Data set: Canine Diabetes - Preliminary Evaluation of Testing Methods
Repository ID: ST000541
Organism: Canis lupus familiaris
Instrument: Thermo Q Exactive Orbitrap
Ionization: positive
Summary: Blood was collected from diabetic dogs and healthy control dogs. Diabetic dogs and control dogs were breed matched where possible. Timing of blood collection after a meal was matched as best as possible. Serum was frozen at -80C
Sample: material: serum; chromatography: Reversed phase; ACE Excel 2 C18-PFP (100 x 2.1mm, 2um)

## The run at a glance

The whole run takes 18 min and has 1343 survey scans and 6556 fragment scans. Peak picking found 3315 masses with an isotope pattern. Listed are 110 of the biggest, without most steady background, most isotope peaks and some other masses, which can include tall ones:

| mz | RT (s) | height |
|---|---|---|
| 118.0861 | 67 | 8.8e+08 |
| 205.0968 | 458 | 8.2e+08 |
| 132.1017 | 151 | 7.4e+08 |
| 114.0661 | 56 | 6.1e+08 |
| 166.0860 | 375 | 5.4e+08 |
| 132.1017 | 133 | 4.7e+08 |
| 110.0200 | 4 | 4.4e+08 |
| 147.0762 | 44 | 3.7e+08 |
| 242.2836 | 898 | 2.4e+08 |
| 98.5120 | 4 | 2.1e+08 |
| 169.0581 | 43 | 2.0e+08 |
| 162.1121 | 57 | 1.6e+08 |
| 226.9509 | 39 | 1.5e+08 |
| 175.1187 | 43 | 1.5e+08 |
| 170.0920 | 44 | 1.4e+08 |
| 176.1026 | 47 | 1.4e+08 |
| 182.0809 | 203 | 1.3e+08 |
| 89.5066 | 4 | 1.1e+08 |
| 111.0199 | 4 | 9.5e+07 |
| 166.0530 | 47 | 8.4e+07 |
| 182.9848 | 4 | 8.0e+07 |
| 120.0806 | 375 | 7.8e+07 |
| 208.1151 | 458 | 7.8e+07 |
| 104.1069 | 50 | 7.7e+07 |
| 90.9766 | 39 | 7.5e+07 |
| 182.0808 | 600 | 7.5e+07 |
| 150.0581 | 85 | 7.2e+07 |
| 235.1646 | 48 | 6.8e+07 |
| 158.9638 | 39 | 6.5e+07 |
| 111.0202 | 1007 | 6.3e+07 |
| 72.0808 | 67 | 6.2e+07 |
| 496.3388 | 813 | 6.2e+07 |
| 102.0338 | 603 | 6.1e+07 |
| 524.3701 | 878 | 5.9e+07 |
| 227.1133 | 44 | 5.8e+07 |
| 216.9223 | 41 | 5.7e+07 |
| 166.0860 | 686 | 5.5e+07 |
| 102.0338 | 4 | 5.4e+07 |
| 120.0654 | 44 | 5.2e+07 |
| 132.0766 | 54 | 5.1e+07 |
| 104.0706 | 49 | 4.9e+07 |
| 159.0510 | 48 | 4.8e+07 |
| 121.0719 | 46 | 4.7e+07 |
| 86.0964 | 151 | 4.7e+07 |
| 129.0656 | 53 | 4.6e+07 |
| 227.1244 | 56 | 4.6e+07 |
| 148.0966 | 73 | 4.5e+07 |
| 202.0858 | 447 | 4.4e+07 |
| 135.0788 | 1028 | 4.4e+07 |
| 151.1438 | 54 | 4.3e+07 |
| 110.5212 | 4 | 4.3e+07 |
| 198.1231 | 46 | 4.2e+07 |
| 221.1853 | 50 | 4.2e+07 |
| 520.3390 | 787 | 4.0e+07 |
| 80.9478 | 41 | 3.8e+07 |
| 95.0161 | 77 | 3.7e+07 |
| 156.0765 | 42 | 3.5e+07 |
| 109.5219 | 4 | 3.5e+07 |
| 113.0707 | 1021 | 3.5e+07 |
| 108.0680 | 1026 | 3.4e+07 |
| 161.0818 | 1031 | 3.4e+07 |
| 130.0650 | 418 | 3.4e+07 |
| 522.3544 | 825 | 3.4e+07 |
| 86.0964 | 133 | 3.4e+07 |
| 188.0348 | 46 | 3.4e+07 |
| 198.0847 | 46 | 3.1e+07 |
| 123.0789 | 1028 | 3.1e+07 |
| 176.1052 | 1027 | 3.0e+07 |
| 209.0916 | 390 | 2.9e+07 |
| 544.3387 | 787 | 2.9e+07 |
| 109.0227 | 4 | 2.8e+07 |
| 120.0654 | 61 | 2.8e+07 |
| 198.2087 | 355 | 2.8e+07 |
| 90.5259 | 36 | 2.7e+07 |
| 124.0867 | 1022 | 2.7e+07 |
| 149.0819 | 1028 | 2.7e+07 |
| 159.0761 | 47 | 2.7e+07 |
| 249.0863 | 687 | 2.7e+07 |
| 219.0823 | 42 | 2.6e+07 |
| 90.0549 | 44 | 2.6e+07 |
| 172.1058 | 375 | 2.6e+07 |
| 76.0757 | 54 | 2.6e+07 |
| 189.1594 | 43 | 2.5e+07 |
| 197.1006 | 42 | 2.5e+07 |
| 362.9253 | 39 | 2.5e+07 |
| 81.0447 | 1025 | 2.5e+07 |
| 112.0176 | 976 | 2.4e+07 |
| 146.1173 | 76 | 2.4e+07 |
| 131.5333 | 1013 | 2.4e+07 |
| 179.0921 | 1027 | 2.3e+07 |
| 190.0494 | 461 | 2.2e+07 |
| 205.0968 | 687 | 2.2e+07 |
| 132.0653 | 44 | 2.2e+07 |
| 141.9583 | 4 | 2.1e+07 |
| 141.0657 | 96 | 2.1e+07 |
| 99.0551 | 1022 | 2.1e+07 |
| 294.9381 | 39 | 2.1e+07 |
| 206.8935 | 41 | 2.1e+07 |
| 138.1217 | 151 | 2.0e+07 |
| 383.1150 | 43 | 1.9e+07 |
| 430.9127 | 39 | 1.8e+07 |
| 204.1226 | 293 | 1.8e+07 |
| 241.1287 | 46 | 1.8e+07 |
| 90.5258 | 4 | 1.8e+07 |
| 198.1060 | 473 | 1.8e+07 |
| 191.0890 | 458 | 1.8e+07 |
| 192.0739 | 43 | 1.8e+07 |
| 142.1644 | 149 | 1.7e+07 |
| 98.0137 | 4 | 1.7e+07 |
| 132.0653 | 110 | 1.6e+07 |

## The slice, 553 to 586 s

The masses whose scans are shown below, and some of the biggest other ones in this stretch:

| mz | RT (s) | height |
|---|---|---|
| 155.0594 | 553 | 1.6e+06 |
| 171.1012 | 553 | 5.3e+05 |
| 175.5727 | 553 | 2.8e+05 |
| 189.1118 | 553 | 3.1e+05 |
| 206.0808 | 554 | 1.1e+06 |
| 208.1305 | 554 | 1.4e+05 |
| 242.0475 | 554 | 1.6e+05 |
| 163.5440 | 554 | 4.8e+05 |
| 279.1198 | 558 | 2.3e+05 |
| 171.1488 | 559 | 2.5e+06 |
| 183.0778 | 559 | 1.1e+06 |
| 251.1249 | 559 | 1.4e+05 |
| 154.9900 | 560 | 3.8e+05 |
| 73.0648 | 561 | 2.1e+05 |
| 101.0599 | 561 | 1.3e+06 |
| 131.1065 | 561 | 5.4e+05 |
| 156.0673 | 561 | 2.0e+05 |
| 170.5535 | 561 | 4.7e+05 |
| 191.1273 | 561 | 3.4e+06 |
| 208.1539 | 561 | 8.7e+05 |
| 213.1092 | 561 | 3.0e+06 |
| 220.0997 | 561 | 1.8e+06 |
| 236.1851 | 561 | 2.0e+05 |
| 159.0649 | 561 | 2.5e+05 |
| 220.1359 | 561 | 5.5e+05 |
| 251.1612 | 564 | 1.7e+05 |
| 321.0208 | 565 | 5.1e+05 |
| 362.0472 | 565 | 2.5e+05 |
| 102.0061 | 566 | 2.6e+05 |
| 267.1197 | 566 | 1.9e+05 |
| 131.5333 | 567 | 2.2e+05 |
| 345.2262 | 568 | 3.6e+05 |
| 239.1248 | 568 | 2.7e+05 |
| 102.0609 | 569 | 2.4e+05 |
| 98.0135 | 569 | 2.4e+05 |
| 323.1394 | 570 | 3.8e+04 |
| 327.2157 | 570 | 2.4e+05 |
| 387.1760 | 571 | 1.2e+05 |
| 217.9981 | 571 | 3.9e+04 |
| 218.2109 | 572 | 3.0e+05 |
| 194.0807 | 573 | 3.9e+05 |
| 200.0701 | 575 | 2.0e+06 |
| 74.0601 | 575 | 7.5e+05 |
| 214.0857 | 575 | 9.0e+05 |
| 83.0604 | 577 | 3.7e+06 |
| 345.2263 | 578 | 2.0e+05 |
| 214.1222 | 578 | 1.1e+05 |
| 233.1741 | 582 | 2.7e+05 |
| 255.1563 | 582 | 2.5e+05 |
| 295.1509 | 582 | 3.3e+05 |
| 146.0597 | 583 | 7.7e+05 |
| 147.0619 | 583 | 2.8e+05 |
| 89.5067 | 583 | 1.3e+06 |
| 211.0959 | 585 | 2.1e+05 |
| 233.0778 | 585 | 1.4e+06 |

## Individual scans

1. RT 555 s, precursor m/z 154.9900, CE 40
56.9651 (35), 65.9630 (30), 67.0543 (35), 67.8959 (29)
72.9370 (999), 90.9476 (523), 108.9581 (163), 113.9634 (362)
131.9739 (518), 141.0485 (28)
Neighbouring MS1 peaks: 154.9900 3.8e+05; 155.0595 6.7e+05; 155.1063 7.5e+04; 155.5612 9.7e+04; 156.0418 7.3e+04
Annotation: Likely inorganic or metal-containing ion. Confidence 0.80. The spectrum may be mixed.

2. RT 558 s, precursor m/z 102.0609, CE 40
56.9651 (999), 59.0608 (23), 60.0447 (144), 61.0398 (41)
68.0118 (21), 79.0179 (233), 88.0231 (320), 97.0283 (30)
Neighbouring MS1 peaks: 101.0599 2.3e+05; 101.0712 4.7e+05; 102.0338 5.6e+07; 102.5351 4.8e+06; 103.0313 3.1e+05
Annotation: No annotation. The spectrum may be mixed.

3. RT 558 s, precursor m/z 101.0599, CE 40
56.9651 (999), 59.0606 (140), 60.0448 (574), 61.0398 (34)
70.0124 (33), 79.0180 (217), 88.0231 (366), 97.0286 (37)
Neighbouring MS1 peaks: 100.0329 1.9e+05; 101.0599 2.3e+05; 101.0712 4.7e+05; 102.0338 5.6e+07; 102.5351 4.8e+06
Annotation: Composition C5H9O2+; not identified further. May be an in-source fragment. Much of the strong signal is not assigned to this ion. The spectrum may be mixed.

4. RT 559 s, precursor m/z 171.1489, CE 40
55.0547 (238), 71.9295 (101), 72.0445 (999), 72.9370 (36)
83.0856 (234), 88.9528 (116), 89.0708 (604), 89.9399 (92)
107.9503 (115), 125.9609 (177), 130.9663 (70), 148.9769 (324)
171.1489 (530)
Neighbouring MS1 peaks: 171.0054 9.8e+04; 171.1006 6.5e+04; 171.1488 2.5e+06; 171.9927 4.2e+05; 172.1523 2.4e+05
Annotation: Tentatively 3-Cyclohexyl-1,1-dimethylurea, CN(C)C(=O)NC1CCCCC1 or a related isomer (C9H18N2O, [M+H]+). Confidence 0.64.
Peaks: 171.1489 precursor; 89.0708 C3H9N2O+ (C6H10 lost); 83.0856 C6H11+ (C3H8N2O lost); 72.0445 C3H6NO+ (C6H13N lost); 55.0547 C4H7+
Candidates for C9H18N2O [M+H]+, with the chance of each: 3-Cyclohexyl-1,1-dimethylurea, CN(C)C(=O)NC1CCCCC1 0.29; not listed 0.71

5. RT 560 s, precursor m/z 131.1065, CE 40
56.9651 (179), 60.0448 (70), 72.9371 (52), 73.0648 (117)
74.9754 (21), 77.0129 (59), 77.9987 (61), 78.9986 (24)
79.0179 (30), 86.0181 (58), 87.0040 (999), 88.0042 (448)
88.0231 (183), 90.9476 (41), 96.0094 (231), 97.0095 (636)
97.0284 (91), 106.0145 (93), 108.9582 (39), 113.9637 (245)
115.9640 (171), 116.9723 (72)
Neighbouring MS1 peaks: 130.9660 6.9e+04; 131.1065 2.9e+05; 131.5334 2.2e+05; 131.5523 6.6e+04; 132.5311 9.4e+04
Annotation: Composition C7H15O2+; not identified further. Another ion of the same compound would help confirm this. Much of the strong signal is not assigned to this ion. The spectrum may be mixed.

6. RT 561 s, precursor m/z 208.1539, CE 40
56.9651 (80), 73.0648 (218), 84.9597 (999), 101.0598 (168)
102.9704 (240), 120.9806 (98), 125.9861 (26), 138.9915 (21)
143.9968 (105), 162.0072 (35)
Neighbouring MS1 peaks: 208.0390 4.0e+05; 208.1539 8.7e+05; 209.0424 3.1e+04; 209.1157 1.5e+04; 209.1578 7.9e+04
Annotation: Ion C9H22NO4+, likely [M+NH4]+ of C9H18O4; structure open. Much of the strong signal is not assigned to this ion.

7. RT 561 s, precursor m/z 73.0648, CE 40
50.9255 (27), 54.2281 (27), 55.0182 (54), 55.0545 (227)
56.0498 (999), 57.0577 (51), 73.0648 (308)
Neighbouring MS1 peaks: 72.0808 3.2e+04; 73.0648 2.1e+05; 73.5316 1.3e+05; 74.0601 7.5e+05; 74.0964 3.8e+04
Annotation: Composition C4H9O+; not identified further. May be an in-source fragment. Much of the strong signal is not assigned to this ion.

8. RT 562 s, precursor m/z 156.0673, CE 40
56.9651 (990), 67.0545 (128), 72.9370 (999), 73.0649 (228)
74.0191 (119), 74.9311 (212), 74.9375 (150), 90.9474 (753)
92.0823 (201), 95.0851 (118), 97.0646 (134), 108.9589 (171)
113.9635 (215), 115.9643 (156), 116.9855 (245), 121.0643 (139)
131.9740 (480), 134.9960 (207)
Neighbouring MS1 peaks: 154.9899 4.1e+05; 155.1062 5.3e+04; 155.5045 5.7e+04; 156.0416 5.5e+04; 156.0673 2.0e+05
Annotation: Unassigned.

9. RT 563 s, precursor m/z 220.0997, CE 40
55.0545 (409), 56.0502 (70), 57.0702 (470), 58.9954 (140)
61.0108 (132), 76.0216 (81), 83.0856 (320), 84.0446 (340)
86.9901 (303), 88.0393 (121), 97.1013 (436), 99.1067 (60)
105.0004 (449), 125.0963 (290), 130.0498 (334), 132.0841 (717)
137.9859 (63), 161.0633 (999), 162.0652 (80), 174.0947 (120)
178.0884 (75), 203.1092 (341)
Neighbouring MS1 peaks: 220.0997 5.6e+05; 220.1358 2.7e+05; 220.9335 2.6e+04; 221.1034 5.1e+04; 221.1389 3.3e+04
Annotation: [M+H]+ of C9H17NO3S, probably 2-acetamido-3-butylsulfanylpropanoic acid, CCCCSCC(NC(C)=O)C(=O)O. Confidence 0.71. Class: Carboxylic acids and derivatives.
Peaks: 174.0947 C8H16NOS+ (CH2O2 lost); 161.0633 C7H13O2S+ from *C(CSCCCC)C(=O)O; 132.0841 C6H14NS+ (C3H4O3 lost); 130.0498 C5H8NO3+ from *CC(NC(C)=O)C(=O)O; 125.0963 C8H13O+ (CH5NO2S lost); 105.0004 C3H5O2S+; 97.1013 C7H13+; 88.0393 C3H6NO2+; 86.9901 C3H3OS+; 84.0446 C4H6NO+; 83.0856 C6H11+; 76.0216 C2H6NS+; 61.0108 C2H5S+; 58.9954 C2H3S+; 57.0702 C4H9+ from *CCCC; 56.0502 C3H6N+; 55.0545 C4H7+
Candidates for C9H17NO3S [M+H]+, with the chance of each: 2-acetamido-3-butylsulfanylpropanoic acid, CCCCSCC(NC(C)=O)C(=O)O 0.71; not listed 0.29

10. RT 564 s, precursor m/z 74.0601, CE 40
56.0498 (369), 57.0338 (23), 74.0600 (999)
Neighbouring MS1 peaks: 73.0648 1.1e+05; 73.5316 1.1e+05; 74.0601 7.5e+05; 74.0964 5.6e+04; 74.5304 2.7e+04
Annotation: Ion C3H8NO+, likely [M+H]+ of C3H7NO; structure open. Confidence 0.95.
Peaks: 74.0600 precursor; 57.0338 C3H5O+ (NH3 lost); 56.0498 C3H6N+ (H2O lost)
Candidates for C3H7NO [M+H]+, with the chance of each: Aminoacetone, CC(=O)CN 0.24; Acetone oxime, CC(C)=NO 0.06; N-Methylacetamide, CNC(C)=O 0.03; 3-Aminopropanal, NCCC=O 0.03; not listed 0.64

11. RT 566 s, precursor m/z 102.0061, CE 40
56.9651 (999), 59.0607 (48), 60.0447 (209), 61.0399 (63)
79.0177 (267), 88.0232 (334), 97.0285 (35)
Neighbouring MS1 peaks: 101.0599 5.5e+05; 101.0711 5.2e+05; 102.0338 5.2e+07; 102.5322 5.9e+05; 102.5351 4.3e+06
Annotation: Unknown. The spectrum may be mixed.

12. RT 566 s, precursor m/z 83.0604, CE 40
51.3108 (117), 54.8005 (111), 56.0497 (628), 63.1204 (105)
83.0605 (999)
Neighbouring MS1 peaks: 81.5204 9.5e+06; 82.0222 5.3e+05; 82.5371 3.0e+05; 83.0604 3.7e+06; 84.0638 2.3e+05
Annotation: Ion C4H7N2+, likely [M+H]+ of C4H6N2; structure open. This scan alone may not settle the call. Confidence 0.90.
Peaks: 83.0605 precursor; 56.0497 C3H6N+ (HCN lost)
Candidates for C4H6N2 [M+H]+, with the chance of each: Fomepizole, Cc1cn[nH]c1 0.34; 4-methylimidazole, Cc1cnc[nH]1 0.06; not listed 0.60

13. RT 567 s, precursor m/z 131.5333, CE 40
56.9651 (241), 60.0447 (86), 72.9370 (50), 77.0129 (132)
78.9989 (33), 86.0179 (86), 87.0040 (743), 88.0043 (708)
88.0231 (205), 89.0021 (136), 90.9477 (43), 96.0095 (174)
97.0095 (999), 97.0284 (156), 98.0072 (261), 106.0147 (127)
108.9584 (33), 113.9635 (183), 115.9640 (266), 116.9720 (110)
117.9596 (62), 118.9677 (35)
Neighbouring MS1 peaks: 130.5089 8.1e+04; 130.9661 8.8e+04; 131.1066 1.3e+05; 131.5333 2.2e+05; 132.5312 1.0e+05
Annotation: Unknown. The spectrum may be mixed.

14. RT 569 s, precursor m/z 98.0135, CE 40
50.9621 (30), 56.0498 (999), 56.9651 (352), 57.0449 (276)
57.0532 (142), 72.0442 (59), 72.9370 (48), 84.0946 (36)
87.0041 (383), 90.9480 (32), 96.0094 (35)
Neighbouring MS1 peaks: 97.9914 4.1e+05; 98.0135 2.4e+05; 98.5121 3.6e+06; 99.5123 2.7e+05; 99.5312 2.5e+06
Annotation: No confident match or formula. The spectrum may be mixed.

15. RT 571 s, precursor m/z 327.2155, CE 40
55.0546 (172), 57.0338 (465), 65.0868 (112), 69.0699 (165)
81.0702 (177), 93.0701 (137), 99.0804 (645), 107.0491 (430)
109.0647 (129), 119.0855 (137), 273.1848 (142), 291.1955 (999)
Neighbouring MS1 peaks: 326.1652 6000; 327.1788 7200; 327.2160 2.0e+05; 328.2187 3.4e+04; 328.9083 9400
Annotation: Best ion formula, uncertain: C18H31O5+. Another ion of the same compound would help confirm this. Confidence 0.80.
Peaks: 291.1955 C18H27O3+ (2 H2O lost); 273.1848 C18H25O2+ (3 H2O lost); 119.0855 C9H11+; 109.0647 C7H9O+; 107.0491 C7H7O+; 99.0804 C6H11O+; 93.0701 C7H9+; 81.0702 C6H9+; 69.0699 C5H9+; 57.0338 C3H5O+; 55.0546 C4H7+

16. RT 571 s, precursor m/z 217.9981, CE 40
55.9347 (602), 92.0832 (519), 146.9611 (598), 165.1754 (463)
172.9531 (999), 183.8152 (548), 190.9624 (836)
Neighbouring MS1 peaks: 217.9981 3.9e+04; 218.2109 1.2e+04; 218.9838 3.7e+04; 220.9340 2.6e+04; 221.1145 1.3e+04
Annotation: Likely inorganic or metal-containing ion. Confidence 0.65.

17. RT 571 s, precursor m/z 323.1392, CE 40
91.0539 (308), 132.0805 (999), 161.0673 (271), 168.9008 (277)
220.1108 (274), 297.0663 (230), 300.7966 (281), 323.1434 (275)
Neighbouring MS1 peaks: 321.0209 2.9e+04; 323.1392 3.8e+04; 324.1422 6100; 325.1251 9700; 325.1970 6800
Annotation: Unknown.

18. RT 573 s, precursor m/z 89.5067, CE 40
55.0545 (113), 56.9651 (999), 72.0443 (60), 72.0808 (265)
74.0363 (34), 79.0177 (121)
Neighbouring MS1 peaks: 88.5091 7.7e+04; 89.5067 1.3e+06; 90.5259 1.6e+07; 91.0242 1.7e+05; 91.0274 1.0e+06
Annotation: Not annotated.

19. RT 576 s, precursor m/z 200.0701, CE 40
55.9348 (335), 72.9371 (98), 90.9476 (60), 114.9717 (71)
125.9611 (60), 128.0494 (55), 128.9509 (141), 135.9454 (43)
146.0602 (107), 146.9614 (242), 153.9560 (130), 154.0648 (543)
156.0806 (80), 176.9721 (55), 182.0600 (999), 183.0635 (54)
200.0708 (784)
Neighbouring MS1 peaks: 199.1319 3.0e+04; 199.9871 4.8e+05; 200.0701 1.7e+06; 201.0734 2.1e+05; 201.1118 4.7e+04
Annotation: [M+H]+ of C12H9NO2, probably 3-quinolin-2-ylprop-2-enoic acid, O=C(O)C=Cc1ccc2ccccc2n1. Confidence 0.71.
Peaks: 200.0708 precursor; 182.0600 C12H8NO+ (H2O lost); 156.0806 C11H10N+ (CO2 lost); 154.0648 C11H8N+ (CH2O2 lost); 146.0602 C9H8NO+ (C3H2O lost); 128.0494 C9H6N+ from *c1ccc2ccccc2n1
Candidates for C12H9NO2 [M+H]+, with the chance of each: 3-quinolin-2-ylprop-2-enoic acid, O=C(O)C=Cc1ccc2ccccc2n1 0.71; not listed 0.29

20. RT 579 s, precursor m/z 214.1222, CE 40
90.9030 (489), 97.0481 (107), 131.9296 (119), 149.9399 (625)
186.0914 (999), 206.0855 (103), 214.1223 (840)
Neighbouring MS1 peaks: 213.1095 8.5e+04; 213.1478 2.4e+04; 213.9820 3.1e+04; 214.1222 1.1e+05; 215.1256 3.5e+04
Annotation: Composition C14H16NO+; not identified further.

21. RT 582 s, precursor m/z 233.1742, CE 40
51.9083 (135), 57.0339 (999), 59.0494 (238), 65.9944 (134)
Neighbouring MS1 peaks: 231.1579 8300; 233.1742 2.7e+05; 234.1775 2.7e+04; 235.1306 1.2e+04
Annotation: Composition C12H25O4+; not identified further. Confidence 0.98.
Peaks: 59.0494 C3H7O+; 57.0339 C3H5O+

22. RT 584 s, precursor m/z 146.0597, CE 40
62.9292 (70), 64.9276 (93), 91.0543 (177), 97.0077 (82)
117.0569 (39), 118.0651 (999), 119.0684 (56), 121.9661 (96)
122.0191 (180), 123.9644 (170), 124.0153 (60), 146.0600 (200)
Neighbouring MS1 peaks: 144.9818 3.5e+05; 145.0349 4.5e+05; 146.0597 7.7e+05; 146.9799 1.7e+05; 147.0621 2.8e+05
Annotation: Precursor loses CO to 118.0651.

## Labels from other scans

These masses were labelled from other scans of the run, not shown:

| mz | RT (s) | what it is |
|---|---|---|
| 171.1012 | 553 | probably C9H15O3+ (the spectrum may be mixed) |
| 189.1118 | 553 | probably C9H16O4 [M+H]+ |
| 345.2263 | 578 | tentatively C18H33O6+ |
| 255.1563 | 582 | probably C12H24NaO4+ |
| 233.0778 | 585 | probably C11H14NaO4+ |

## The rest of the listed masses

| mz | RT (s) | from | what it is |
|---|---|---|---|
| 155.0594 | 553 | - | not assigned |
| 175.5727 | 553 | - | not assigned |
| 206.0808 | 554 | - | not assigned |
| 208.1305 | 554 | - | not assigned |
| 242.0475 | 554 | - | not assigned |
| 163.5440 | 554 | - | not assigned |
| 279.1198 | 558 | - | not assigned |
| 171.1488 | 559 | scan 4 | tentatively 3-Cyclohexyl-1,1-dimethylurea or an isomer, C9H18N2O [M+H]+ |
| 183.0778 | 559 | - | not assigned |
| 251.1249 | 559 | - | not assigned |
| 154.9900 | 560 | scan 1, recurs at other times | probably an inorganic or metal-containing ion (perhaps background, or a peak's tail) |
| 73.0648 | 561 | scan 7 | probably C4H9O+ (the spectrum may be mixed) |
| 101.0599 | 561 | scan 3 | probably C5H9O2+ (the spectrum may be mixed) |
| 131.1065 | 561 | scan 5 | probably C7H15O2+ (the spectrum may be mixed) |
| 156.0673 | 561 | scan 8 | not assigned |
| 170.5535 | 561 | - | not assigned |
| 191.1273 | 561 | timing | probably [M+H]+ of the molecule that gives 208.1539 (C9H18O4) |
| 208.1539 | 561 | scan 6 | probably C9H18O4 [M+NH4]+ (the spectrum may be mixed) |
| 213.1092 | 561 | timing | probably [M+Na]+ of the molecule that gives 208.1539 (C9H18O4) |
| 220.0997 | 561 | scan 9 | likely 2-acetamido-3-butylsulfanylpropanoic acid, C9H17NO3S [M+H]+ |
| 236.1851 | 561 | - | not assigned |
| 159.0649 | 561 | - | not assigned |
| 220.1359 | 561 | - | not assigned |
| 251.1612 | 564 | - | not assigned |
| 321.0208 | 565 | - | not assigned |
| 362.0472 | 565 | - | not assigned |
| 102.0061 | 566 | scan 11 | not assigned |
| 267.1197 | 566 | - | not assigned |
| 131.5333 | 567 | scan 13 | not assigned |
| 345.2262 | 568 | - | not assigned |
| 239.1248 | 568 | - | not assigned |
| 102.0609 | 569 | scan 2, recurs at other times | not assigned (perhaps background, or a peak's tail) |
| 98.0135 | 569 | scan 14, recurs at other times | not assigned (perhaps background, or a peak's tail) |
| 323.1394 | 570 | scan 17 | not assigned |
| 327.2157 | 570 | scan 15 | tentatively C18H31O5+ |
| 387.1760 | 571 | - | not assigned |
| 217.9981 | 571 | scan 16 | probably an inorganic or metal-containing ion |
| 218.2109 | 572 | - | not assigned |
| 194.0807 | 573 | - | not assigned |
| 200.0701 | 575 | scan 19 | likely 3-quinolin-2-ylprop-2-enoic acid, C12H9NO2 [M+H]+ |
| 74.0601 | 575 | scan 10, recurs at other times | probably C3H7NO [M+H]+ (perhaps background, or a peak's tail) |
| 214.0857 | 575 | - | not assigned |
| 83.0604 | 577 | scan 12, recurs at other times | probably C4H6N2 [M+H]+ (perhaps background, or a peak's tail) |
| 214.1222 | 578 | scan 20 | probably C14H16NO+ |
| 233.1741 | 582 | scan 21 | C12H25O4+ |
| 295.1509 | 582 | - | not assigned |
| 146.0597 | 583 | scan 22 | not assigned |
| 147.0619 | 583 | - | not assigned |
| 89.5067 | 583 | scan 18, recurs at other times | not assigned (perhaps background, or a peak's tail) |
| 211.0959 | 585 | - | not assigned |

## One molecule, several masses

- At 561 s, 3 masses probably come from one molecule, C9H18O4: 208.1539 [M+NH4]+, 191.1273 [M+H]+ and 213.1092 [M+Na]+.